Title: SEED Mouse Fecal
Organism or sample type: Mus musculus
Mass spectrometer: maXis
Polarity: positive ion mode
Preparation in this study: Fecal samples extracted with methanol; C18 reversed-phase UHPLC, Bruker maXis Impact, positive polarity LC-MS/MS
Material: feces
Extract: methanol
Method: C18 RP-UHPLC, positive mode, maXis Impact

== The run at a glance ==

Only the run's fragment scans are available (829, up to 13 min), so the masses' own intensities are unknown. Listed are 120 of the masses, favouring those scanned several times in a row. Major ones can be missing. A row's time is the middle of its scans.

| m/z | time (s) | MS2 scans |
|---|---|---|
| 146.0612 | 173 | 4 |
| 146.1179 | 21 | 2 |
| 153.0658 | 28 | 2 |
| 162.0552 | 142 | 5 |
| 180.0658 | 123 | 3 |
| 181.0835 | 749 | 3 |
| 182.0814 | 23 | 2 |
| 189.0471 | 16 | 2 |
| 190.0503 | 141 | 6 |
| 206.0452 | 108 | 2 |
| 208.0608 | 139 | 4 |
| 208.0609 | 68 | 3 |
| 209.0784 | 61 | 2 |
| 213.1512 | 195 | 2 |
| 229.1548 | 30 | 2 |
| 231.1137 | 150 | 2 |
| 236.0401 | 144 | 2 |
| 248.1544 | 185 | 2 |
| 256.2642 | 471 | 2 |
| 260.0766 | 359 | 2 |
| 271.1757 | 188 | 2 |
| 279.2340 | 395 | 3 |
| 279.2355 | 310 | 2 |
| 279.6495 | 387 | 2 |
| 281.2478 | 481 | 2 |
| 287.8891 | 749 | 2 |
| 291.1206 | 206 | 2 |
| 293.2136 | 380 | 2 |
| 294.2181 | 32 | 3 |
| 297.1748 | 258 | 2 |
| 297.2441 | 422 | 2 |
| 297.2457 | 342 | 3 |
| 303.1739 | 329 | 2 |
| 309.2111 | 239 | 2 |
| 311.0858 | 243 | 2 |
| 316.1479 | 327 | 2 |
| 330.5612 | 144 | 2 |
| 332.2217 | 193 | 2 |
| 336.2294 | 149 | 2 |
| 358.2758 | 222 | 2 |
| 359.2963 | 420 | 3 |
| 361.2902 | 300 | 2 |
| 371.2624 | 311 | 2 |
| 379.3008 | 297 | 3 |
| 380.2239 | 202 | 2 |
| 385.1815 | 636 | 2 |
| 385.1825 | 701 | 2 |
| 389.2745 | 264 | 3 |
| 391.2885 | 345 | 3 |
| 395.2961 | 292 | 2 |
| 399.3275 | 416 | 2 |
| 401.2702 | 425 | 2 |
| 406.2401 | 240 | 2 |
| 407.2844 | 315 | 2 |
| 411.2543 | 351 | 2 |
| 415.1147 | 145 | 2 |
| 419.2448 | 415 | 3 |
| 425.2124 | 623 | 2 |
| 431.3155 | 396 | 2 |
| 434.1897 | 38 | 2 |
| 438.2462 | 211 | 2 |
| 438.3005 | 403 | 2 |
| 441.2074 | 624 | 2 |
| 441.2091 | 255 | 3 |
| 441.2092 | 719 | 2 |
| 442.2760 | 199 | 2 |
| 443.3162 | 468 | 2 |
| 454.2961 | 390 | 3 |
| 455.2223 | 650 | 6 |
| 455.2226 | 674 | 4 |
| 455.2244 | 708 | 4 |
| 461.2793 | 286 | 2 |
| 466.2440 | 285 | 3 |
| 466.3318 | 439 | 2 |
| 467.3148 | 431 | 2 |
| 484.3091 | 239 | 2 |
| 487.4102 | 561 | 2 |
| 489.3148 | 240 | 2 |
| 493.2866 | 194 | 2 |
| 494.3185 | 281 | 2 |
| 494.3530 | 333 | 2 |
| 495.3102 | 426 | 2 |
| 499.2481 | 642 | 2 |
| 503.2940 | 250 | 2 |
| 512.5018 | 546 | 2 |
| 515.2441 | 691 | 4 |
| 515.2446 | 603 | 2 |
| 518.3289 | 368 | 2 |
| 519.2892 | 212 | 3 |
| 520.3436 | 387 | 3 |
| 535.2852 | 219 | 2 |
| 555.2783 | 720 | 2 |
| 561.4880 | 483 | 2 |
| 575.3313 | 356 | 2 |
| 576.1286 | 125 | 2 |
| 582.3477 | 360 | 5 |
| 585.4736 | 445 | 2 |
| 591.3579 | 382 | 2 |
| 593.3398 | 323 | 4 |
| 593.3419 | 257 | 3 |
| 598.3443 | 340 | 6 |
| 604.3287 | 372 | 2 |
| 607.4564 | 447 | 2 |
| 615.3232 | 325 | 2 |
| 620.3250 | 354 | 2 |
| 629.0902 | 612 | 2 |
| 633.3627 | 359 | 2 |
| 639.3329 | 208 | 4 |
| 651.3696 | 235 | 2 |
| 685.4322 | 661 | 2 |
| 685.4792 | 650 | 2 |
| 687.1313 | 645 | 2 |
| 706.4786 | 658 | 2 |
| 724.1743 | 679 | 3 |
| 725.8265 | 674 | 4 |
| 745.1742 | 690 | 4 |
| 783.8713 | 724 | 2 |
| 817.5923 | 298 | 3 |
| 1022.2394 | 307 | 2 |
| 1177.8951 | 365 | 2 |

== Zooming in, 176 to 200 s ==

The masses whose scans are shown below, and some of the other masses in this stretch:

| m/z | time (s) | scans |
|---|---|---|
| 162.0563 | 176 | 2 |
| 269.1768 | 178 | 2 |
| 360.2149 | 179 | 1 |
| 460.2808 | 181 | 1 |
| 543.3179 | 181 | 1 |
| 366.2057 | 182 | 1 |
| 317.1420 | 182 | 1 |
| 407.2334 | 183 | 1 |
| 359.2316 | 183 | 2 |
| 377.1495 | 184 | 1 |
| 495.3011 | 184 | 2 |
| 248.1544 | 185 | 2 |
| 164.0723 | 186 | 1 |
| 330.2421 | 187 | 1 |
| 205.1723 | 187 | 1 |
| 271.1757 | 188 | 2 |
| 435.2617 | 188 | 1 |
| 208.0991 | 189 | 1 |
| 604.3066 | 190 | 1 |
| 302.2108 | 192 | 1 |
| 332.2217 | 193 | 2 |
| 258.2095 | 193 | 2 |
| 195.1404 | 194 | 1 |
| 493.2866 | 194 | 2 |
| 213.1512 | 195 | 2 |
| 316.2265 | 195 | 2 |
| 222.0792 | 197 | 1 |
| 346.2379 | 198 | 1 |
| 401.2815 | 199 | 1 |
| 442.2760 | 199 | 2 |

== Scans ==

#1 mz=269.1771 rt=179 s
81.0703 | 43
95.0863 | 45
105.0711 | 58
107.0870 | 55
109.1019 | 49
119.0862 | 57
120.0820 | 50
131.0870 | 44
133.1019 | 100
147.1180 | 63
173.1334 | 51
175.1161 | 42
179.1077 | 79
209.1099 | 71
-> Low-mass fragments fit 147.1180 C11H15+, 107.0870 C8H11+.

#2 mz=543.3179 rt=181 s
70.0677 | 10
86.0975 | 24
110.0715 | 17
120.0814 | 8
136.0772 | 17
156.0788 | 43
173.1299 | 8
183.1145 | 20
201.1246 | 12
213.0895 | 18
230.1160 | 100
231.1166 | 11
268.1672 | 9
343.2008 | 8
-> Likely formula C24H42N6O8 ([M+H]+, ion C24H43N6O8+).
Fragment ions:
  86.0975 C5H12N+
  110.0715 C5H8N3+
  120.0814 C8H10N+
  136.0772 C8H10NO+
  173.1299 C8H17N2O2+
  183.1145 C9H15N2O2+
  201.1246 C9H17N2O3+
  268.1672 C13H22N3O3+
  343.2008 C15H27N4O5+

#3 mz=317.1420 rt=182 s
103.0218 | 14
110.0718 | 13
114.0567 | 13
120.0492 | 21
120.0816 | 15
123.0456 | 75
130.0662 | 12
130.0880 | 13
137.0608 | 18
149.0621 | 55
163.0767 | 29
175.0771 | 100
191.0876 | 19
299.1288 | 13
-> Precursor loses H2O to 299.1288. Low-mass fragments fit 114.0567 C5H8NO2+.

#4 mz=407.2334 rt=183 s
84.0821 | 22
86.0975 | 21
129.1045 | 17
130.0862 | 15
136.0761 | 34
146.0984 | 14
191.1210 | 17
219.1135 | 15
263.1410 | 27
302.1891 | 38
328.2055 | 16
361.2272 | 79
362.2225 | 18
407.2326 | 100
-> Best ion formula, uncertain: C20H31N4O5+.
Fragment ions:
  84.0821 C5H10N+
  86.0975 C5H12N+
  129.1045 C6H13N2O+
  130.0862 C6H12NO2+
  136.0761 C8H10NO+
  146.0984 C10H12N+
  219.1135 C12H15N2O2+
  263.1410 C14H19N2O3+
  302.1891 C17H24N3O2+
  328.2055 C19H26N3O2+ (CH5NO3 lost)
  361.2272 C19H29N4O3+ (CH2O2 lost)
  407.2326 precursor

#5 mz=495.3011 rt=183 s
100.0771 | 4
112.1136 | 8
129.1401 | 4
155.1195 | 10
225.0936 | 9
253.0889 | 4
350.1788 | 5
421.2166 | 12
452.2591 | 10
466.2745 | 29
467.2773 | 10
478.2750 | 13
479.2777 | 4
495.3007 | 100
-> Likely formula C28H38N4O4 ([M+H]+, ion C28H39N4O4+). Class: Macrolactams.
Chance of each structure for C28H38N4O4 [M+H]+:
  O=C1CC2NCCCNCCCCN(CCCN1)C(=O)CCc1ccc(O)c(c1)Oc1ccc2cc1 (in silico): 17%
  something else: 83%
Fragment ions:
  100.0771 C5H10NO+
  112.1136 C7H14N+
  129.1401 C7H17N2+
  155.1195 C8H15N2O+
  225.0936 C15H13O2+
  253.0889 C16H13O3+
  350.1788 C22H24NO3+
  421.2166 C25H29N2O4+ (C3H10N2 lost)
  452.2591 C26H34N3O4+ (C2H5N lost)
  466.2745 C27H36N3O4+ (CH3N lost)
  478.2750 C28H36N3O4+ (NH3 lost)
  495.3007 precursor

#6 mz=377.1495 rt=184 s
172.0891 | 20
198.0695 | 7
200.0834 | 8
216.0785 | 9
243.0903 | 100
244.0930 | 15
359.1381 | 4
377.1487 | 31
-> C17H20N4O6, seen as [M+H]+; assigned to Riboflavin, Cc1cc2nc3c(=O)[nH]c(=O)nc-3n(CC(O)C(O)C(O)CO)c2cc1C. Class: Pteridines and derivatives.
Chance of each structure for C17H20N4O6 [M+H]+:
  Riboflavin, Cc1cc2nc3c(=O)[nH]c(=O)nc-3n(CC(O)C(O)C(O)CO)c2cc1C: 95%
  something else: 5%
Fragment ions:
  200.0834 C11H10N3O+
  216.0785 C11H10N3O2+
  243.0903 C12H11N4O2+ from *n1c2nc(=O)[nH]c(=O)c-2nc2cc(C)c(C)cc21
  359.1381 C17H19N4O5+ (H2O lost)
  377.1487 precursor

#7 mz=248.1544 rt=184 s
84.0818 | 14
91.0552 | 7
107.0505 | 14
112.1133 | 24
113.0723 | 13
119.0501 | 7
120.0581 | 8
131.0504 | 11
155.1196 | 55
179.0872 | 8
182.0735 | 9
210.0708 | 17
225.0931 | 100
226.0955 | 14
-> Low-mass fragments fit 113.0723 C5H9N2O+, 112.1133 C7H14N+, 84.0818 C5H10N+.

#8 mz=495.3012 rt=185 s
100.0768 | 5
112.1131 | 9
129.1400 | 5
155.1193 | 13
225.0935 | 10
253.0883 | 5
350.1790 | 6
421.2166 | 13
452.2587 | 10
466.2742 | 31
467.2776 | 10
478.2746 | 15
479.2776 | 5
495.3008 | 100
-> Likely formula C28H38N4O4 ([M+H]+, ion C28H39N4O4+).
Chance of each structure for C28H38N4O4 [M+H]+:
  O=C1CC2NCCCNCCCCN(CCCN1)C(=O)CCc1ccc(O)c(c1)Oc1ccc2cc1 (in silico): 17%
  something else: 83%
Fragment ions:
  100.0768 C5H10NO+
  112.1131 C7H14N+
  129.1400 C7H17N2+
  155.1193 C8H15N2O+
  225.0935 C15H13O2+
  253.0883 C16H13O3+
  350.1790 C22H24NO3+
  421.2166 C25H29N2O4+ (C3H10N2 lost)
  452.2587 C26H34N3O4+ (C2H5N lost)
  466.2742 C27H36N3O4+ (CH3N lost)
  478.2746 C28H36N3O4+ (NH3 lost)
  495.3008 precursor

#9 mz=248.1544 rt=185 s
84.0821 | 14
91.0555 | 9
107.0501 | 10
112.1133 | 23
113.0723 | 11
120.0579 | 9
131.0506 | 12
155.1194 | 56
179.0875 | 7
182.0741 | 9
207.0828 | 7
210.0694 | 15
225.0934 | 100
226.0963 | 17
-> Low-mass fragments fit 113.0723 C5H9N2O+, 112.1133 C7H14N+, 84.0821 C5H10N+.

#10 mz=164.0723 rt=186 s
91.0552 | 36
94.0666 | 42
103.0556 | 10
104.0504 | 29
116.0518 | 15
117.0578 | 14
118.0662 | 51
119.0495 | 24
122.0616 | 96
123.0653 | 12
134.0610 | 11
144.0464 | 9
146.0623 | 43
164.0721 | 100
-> Likely formula C9H9NO2 ([M+H]+, ion C9H10NO2+).
Chance of each structure for C9H9NO2 [M+H]+:
  O=C1CCc2cccc(O)c2N1: 25%
  5-hydroxy-3,4-dihydro-2(1h)-quinolinone, O=C1CCc2c(O)cccc2N1: 11%
  O=C1CCc2cc(O)ccc2N1: 6%
  something else: 58%
Fragment ions:
  91.0552 C7H7+ (C2H3NO2 lost)
  94.0666 C6H8N+ (C3H2O2 lost)
  103.0556 C8H7+ (CH3NO2 lost)
  104.0504 C7H6N+ (C2H4O2 lost)
  116.0518 C8H6N+ (CH4O2 lost)
  118.0662 C8H8N+ (CH2O2 lost)
  119.0495 C8H7O+ (CH3NO lost)
  122.0616 C7H8NO+ (C2H2O lost)
  134.0610 C8H8NO+ (CH2O lost)
  146.0623 C9H8NO+ (H2O lost)
  164.0721 precursor

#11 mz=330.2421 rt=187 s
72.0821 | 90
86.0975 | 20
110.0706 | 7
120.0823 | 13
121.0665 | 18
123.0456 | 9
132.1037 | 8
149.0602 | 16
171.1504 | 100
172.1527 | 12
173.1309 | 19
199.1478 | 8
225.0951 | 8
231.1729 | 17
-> Likely formula C16H31N3O4 ([M+H]+, ion C16H32N3O4+). A better scan would help confirm this.
Fragment ions:
  72.0821 C4H10N+
  86.0975 C5H12N+
  110.0706 C5H8N3+
  120.0823 C8H10N+
  121.0665 C8H9O+
  123.0456 C7H7O2+
  132.1037 C6H14NO2+
  149.0602 C9H9O2+
  171.1504 C9H19N2O+
  173.1309 C8H17N2O2+
  199.1478 C15H19+
  231.1729 C11H23N2O3+ (C5H9NO lost)

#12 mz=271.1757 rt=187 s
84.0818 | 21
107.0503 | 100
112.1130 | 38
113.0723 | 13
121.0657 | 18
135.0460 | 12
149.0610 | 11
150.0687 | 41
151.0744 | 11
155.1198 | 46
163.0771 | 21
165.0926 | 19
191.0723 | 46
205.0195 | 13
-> Low-mass fragments fit 113.0723 C5H9N2O+, 112.1130 C7H14N+, 84.0818 C5H10N+. Possible markers: 84.0818 (lysine or pipecolate immonium).

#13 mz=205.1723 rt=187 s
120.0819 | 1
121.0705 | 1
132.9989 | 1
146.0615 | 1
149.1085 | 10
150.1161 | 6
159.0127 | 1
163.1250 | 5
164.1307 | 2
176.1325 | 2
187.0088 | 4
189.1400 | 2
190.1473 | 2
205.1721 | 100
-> Ion formula C13H21N2+; adduct and structure open.
Fragment ions:
  120.0819 C8H10N+ (C5H11N lost)
  149.1085 C9H13N2+ (C4H8 lost)
  163.1250 C10H15N2+ (C3H6 lost)
  189.1400 C12H17N2+ (CH4 lost)
  205.1721 precursor

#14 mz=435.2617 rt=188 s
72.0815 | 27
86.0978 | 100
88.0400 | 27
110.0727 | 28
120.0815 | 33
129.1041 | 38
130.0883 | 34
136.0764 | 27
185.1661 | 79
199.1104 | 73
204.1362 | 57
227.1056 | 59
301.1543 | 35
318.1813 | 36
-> Low-mass fragments fit 88.0400 C3H6NO2+, 86.0978 C5H12N+, 72.0815 C4H10N+. Possible markers: 86.0978 (leucine or isoleucine immonium).

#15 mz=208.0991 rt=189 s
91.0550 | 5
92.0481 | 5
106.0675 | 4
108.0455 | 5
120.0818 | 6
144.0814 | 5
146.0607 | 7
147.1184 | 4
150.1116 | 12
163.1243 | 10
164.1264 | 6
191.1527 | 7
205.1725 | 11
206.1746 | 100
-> Best ion formula, uncertain: C11H14NO3+. This spectrum alone may not be enough to confirm it. Much of the strong signal is not assigned to this ion.

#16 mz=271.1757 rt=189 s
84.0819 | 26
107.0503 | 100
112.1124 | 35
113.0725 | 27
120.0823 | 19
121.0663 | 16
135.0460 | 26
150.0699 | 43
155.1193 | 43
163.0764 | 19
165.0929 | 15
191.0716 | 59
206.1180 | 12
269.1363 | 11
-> Low-mass fragments fit 113.0725 C5H9N2O+, 112.1124 C7H14N+, 84.0819 C5H10N+. Possible markers: 84.0819 (lysine or pipecolate immonium).

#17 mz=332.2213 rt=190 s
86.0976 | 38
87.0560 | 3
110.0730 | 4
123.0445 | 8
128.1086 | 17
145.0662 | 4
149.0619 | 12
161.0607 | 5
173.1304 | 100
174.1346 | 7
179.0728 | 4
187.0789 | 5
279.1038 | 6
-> Likely formula C15H29N3O5 ([M+H]+, ion C15H30N3O5+). Class: Carboxylic acids and derivatives.
Chance of each structure for C15H29N3O5 [M+H]+:
  Ser-Ile-Ile, CCC(C)C(NC(=O)C(NC(=O)C(N)CO)C(C)CC)C(=O)O: 16%
  Ser-Ile-Leu, CCC(C)C(NC(=O)C(N)CO)C(=O)NC(CC(C)C)C(=O)O: 10%
  Ser-Leu-Leu, CC(C)CC(NC(=O)C(CC(C)C)NC(=O)C(N)CO)C(=O)O: 4%
  Ser-Leu-Ile, CCC(C)C(NC(=O)C(CC(C)C)NC(=O)C(N)CO)C(=O)O: 4%
  something else: 66%
Fragment ions:
  86.0976 C5H12N+
  123.0445 C7H7O2+
  128.1086 C7H14NO+
  145.0662 C10H9O+
  149.0619 C9H9O2+
  161.0607 C10H9O2+
  173.1304 C8H17N2O2+
  179.0728 C10H11O3+

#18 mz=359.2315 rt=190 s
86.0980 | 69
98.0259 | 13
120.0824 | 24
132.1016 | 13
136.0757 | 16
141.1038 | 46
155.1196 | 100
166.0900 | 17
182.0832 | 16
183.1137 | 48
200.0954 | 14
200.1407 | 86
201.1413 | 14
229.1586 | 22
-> [M+H]+ of C16H30N4O5; a weak lead is Asn-Ile-Leu, CCC(C)C(NC(=O)C(N)CC(N)=O)C(=O)NC(CC(C)C)C(=O)O or something close to it. Class: Polypeptides.
Fragment ions:
  86.0980 C5H12N+
  98.0259 C4H4NO2+
  120.0824 C8H10N+
  132.1016 C6H14NO2+
  136.0757 C8H10NO+
  141.1038 C7H13N2O+
  155.1196 C8H15N2O+
  182.0832 C9H12NO3+
  183.1137 C9H15N2O2+
  200.1407 C9H18N3O2+

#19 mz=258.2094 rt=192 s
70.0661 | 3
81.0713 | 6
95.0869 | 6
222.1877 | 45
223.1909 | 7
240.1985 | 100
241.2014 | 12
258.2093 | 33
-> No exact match. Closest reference: swainsonine, OC1CN2CCCC(O)C2C1O ([M+H]+ 174.1125), shifted by +84.0939 (+C6H12). Likely C14H27NO3, observed as [M+H]+. Treat the relationship as a lead only.
Fragment ions:
  70.0661 C4H8N+
  81.0713 C6H9+
  222.1877 C14H24NO+ (2 H2O lost)
  240.1985 C14H26NO2+ (H2O lost)
  258.2093 precursor

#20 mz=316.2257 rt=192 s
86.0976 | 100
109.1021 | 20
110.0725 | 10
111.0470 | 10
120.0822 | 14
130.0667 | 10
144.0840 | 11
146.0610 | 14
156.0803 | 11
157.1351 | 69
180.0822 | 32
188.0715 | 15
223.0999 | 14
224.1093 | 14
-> Best ion formula, uncertain: C15H30N3O4+. A better scan would help confirm this.
Fragment ions:
  86.0976 C5H12N+
  109.1021 C8H13+
  110.0725 C5H8N3+
  120.0822 C8H10N+
  130.0667 C9H8N+
  146.0610 C9H8NO+
  156.0803 C11H10N+
  157.1351 C8H17N2O+

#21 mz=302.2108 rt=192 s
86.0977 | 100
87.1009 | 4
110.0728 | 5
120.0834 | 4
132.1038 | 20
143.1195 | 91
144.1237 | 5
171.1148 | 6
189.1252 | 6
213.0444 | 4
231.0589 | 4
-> Best ion formula, uncertain: C14H28N3O4+.
Fragment ions:
  86.0977 C5H12N+
  110.0728 C5H8N3+
  132.1038 C6H14NO2+
  143.1195 C7H15N2O+
  171.1148 C8H15N2O2+
  189.1252 C8H17N2O3+

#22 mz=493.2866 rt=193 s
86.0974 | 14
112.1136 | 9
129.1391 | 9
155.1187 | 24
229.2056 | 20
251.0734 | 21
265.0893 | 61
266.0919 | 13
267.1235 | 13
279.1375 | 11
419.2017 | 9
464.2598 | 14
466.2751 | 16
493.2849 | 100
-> Likely formula C28H36N4O4 ([M+H]+, ion C28H37N4O4+).
Chance of each structure for C28H36N4O4 [M+H]+:
  O=C1C2c3cc(ccc3OC2c2ccc(O)cc2)C2CC(O)=NCCCN1CCCCNCCCN2: 27%
  O=C1CC2NCCCNCCCCN(CCCN1)C(=O)C=Cc1ccc(O)c(c1)Oc1ccc2cc1: 15%
  O=C1CC2NCCCNCCCCN(CCCN1)C(=O)C1c3c(cccc32)OC1c1ccc(O)cc1: 14%
  something else: 44%
Fragment ions:
  86.0974 C5H12N+
  112.1136 C7H14N+
  129.1391 C7H17N2+
  155.1187 C8H15N2O+
  229.2056 C11H25N4O+
  251.0734 C16H11O3+
  267.1235 C15H15N4O+
  419.2017 C25H27N2O4+ (C3H10N2 lost)
  464.2598 C27H34N3O4+ (CH3N lost)
  466.2751 C27H36N3O4+ (HCN lost)
  493.2849 precursor

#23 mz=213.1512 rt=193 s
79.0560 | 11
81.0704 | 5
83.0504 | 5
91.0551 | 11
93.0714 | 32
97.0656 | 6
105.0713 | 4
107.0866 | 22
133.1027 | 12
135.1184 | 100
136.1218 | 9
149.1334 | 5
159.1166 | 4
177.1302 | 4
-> Ion formula C12H21O3+; adduct and structure open. A better scan would help confirm this.
Chance of each structure for C12H20O3 [M+H]+:
  Dihydrojasmonic Acid, CCCCCC1C(=O)CCC1CC(=O)O: 17%
  something else: 83%
Fragment ions:
  79.0560 C6H7+
  81.0704 C6H9+
  83.0504 C5H7O+
  91.0551 C7H7+
  93.0714 C7H9+
  97.0656 C6H9O+
  105.0713 C8H9+
  107.0866 C8H11+
  133.1027 C10H13+
  135.1184 C10H15+ (C2H6O3 lost)
  149.1334 C11H17+ (CH2O2 + H2O lost)

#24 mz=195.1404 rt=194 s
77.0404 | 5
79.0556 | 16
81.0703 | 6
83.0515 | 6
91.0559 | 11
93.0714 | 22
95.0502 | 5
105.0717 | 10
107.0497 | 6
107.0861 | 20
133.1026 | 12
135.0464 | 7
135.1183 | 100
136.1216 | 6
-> Best ion formula, uncertain: C12H19O2+. A better scan would help confirm this.
Chance of each structure for C12H20O3 [M+H-H2O]+:
  CC(=O)OC1CC(C(C)(C)O)CC=C1C: 15%
  (2-hydroxy-2-methyl-5-prop-1-en-2-ylcyclohexyl) acetate, C=C(C)C1CCC(C)(O)C(OC(C)=O)C1: 10%
  something else: 75%
Fragment ions:
  77.0404 C6H5+
  79.0556 C6H7+
  81.0703 C6H9+
  91.0559 C7H7+
  93.0714 C7H9+
  95.0502 C6H7O+
  105.0717 C8H9+ (C4H10O2 lost)
  107.0497 C7H7O+ (C5H12O lost)
  107.0861 C8H11+ (C4H8O2 lost)
  133.1026 C10H13+ (C2H6O2 lost)
  135.1183 C10H15+ (C2H4O2 lost)

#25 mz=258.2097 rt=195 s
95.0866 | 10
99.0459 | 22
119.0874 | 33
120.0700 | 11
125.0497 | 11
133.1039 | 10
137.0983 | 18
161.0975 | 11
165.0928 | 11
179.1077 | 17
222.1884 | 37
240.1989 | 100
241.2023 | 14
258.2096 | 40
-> Likely formula C14H27NO3 ([M+H]+, ion C14H28NO3+). A better scan would help confirm this.
Chance of each structure for C14H27NO3 [M+H]+:
  CC1NC(CCCCCCCC(=O)O)CCC1O: 5%
  CCCCCC(O)C=CCNC(C(=O)O)C(C)C: 3%
  something else: 92%
Fragment ions:
  95.0866 C7H11+
  99.0459 C5H7O2+
  119.0874 C9H11+
  137.0983 C9H13O+
  222.1884 C14H24NO+ (2 H2O lost)
  240.1989 C14H26NO2+ (H2O lost)
  258.2096 precursor

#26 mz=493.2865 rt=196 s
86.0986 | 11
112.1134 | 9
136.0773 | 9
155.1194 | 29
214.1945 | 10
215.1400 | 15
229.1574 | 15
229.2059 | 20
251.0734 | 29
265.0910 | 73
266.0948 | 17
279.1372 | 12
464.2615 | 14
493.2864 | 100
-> Likely formula C28H36N4O4 ([M+H]+, ion C28H37N4O4+).
Chance of each structure for C28H36N4O4 [M+H]+:
  O=C1C2c3cc(ccc3OC2c2ccc(O)cc2)C2CC(O)=NCCCN1CCCCNCCCN2: 27%
  O=C1CC2NCCCNCCCCN(CCCN1)C(=O)C=Cc1ccc(O)c(c1)Oc1ccc2cc1: 15%
  O=C1CC2NCCCNCCCCN(CCCN1)C(=O)C1c3c(cccc32)OC1c1ccc(O)cc1: 14%
  something else: 44%
Fragment ions:
  86.0986 C5H12N+
  112.1134 C7H14N+
  136.0773 C8H10NO+
  155.1194 C8H15N2O+
  215.1400 C10H19N2O3+
  229.2059 C11H25N4O+
  251.0734 C16H11O3+
  464.2615 C27H34N3O4+ (CH3N lost)
  493.2864 precursor

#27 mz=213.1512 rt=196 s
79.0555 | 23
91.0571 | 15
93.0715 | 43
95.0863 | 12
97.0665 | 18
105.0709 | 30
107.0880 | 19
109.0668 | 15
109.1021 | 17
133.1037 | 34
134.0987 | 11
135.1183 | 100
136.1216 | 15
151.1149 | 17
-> Best ion formula, uncertain: C12H21O3+. A better scan would help confirm this.
Chance of each structure for C12H20O3 [M+H]+:
  Dihydrojasmonic Acid, CCCCCC1C(=O)CCC1CC(=O)O: 14%
  something else: 86%
Fragment ions:
  79.0555 C6H7+
  93.0715 C7H9+
  95.0863 C7H11+
  97.0665 C6H9O+
  105.0709 C8H9+
  109.0668 C7H9O+
  109.1021 C8H13+
  133.1037 C10H13+
  135.1183 C10H15+ (C2H6O3 lost)

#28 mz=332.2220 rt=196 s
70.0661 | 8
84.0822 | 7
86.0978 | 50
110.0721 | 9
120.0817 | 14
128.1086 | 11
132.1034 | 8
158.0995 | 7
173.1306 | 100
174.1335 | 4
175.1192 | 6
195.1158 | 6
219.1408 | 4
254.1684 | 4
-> Likely formula C15H29N3O5 ([M+H]+, ion C15H30N3O5+). Class: Carboxylic acids and derivatives.
Chance of each structure for C15H29N3O5 [M+H]+:
  Ser-Ile-Ile, CCC(C)C(NC(=O)C(NC(=O)C(N)CO)C(C)CC)C(=O)O: 16%
  Ser-Ile-Leu, CCC(C)C(NC(=O)C(N)CO)C(=O)NC(CC(C)C)C(=O)O: 10%
  Ser-Leu-Leu, CC(C)CC(NC(=O)C(CC(C)C)NC(=O)C(N)CO)C(=O)O: 4%
  Ser-Leu-Ile, CCC(C)C(NC(=O)C(CC(C)C)NC(=O)C(N)CO)C(=O)O: 4%
  something else: 66%
Fragment ions:
  70.0661 C4H8N+
  84.0822 C5H10N+
  86.0978 C5H12N+
  110.0721 C5H8N3+
  120.0817 C8H10N+
  128.1086 C7H14NO+
  132.1034 C6H14NO2+
  173.1306 C8H17N2O2+
  219.1408 C14H19O2+

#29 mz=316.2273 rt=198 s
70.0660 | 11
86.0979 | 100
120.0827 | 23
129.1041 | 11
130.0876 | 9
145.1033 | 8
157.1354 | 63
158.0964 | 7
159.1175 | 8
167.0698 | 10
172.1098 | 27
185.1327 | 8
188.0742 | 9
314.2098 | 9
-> Best ion formula, uncertain: C15H30N3O4+. A better scan would help confirm this.
Fragment ions:
  70.0660 C4H8N+
  86.0979 C5H12N+
  120.0827 C8H10N+
  129.1041 C6H13N2O+
  130.0876 C6H12NO2+
  145.1033 C11H13+
  157.1354 C8H17N2O+
  158.0964 C11H12N+
  159.1175 C12H15+
  172.1098 C7H14N3O2+
  185.1327 C14H17+

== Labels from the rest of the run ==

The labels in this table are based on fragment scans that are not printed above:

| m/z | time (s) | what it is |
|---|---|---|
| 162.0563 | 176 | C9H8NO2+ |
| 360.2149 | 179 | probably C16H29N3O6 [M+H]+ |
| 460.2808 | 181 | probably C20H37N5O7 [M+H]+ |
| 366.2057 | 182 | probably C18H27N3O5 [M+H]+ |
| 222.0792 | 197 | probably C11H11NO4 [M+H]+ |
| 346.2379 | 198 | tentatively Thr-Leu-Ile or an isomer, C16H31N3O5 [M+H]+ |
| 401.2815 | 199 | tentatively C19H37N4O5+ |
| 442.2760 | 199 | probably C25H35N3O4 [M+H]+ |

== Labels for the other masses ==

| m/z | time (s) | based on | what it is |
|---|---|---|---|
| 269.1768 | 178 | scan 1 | unassigned |
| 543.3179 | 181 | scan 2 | probably C24H42N6O8 [M+H]+ |
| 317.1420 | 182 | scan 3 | unassigned |
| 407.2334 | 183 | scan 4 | tentatively C20H31N4O5+ |
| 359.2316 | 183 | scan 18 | tentatively Asn-Ile-Leu or an isomer, C16H30N4O5 [M+H]+ |
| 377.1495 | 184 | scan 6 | Riboflavin, C17H20N4O6 [M+H]+ |
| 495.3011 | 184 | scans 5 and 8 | probably C28H38N4O4 [M+H]+ |
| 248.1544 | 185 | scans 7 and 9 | unassigned |
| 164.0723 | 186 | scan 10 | probably C9H9NO2 [M+H]+ |
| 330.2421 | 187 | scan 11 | probably C16H31N3O4 [M+H]+ |
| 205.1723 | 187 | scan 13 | C13H21N2+ |
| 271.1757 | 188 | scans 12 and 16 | unassigned |
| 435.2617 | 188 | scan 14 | unassigned |
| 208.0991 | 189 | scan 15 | tentatively C11H14NO3+ (the spectrum may be mixed) |
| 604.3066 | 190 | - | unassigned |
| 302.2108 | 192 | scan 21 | tentatively C14H28N3O4+ |
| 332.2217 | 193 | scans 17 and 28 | probably C15H29N3O5 [M+H]+ |
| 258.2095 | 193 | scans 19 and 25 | probably C14H27NO3 [M+H]+ |
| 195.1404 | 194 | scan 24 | tentatively C12H19O2+ |
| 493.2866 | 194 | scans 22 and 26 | probably C28H36N4O4 [M+H]+ |
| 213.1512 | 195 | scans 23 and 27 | probably C12H21O3+ |
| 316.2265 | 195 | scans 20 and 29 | tentatively C15H30N3O4+ |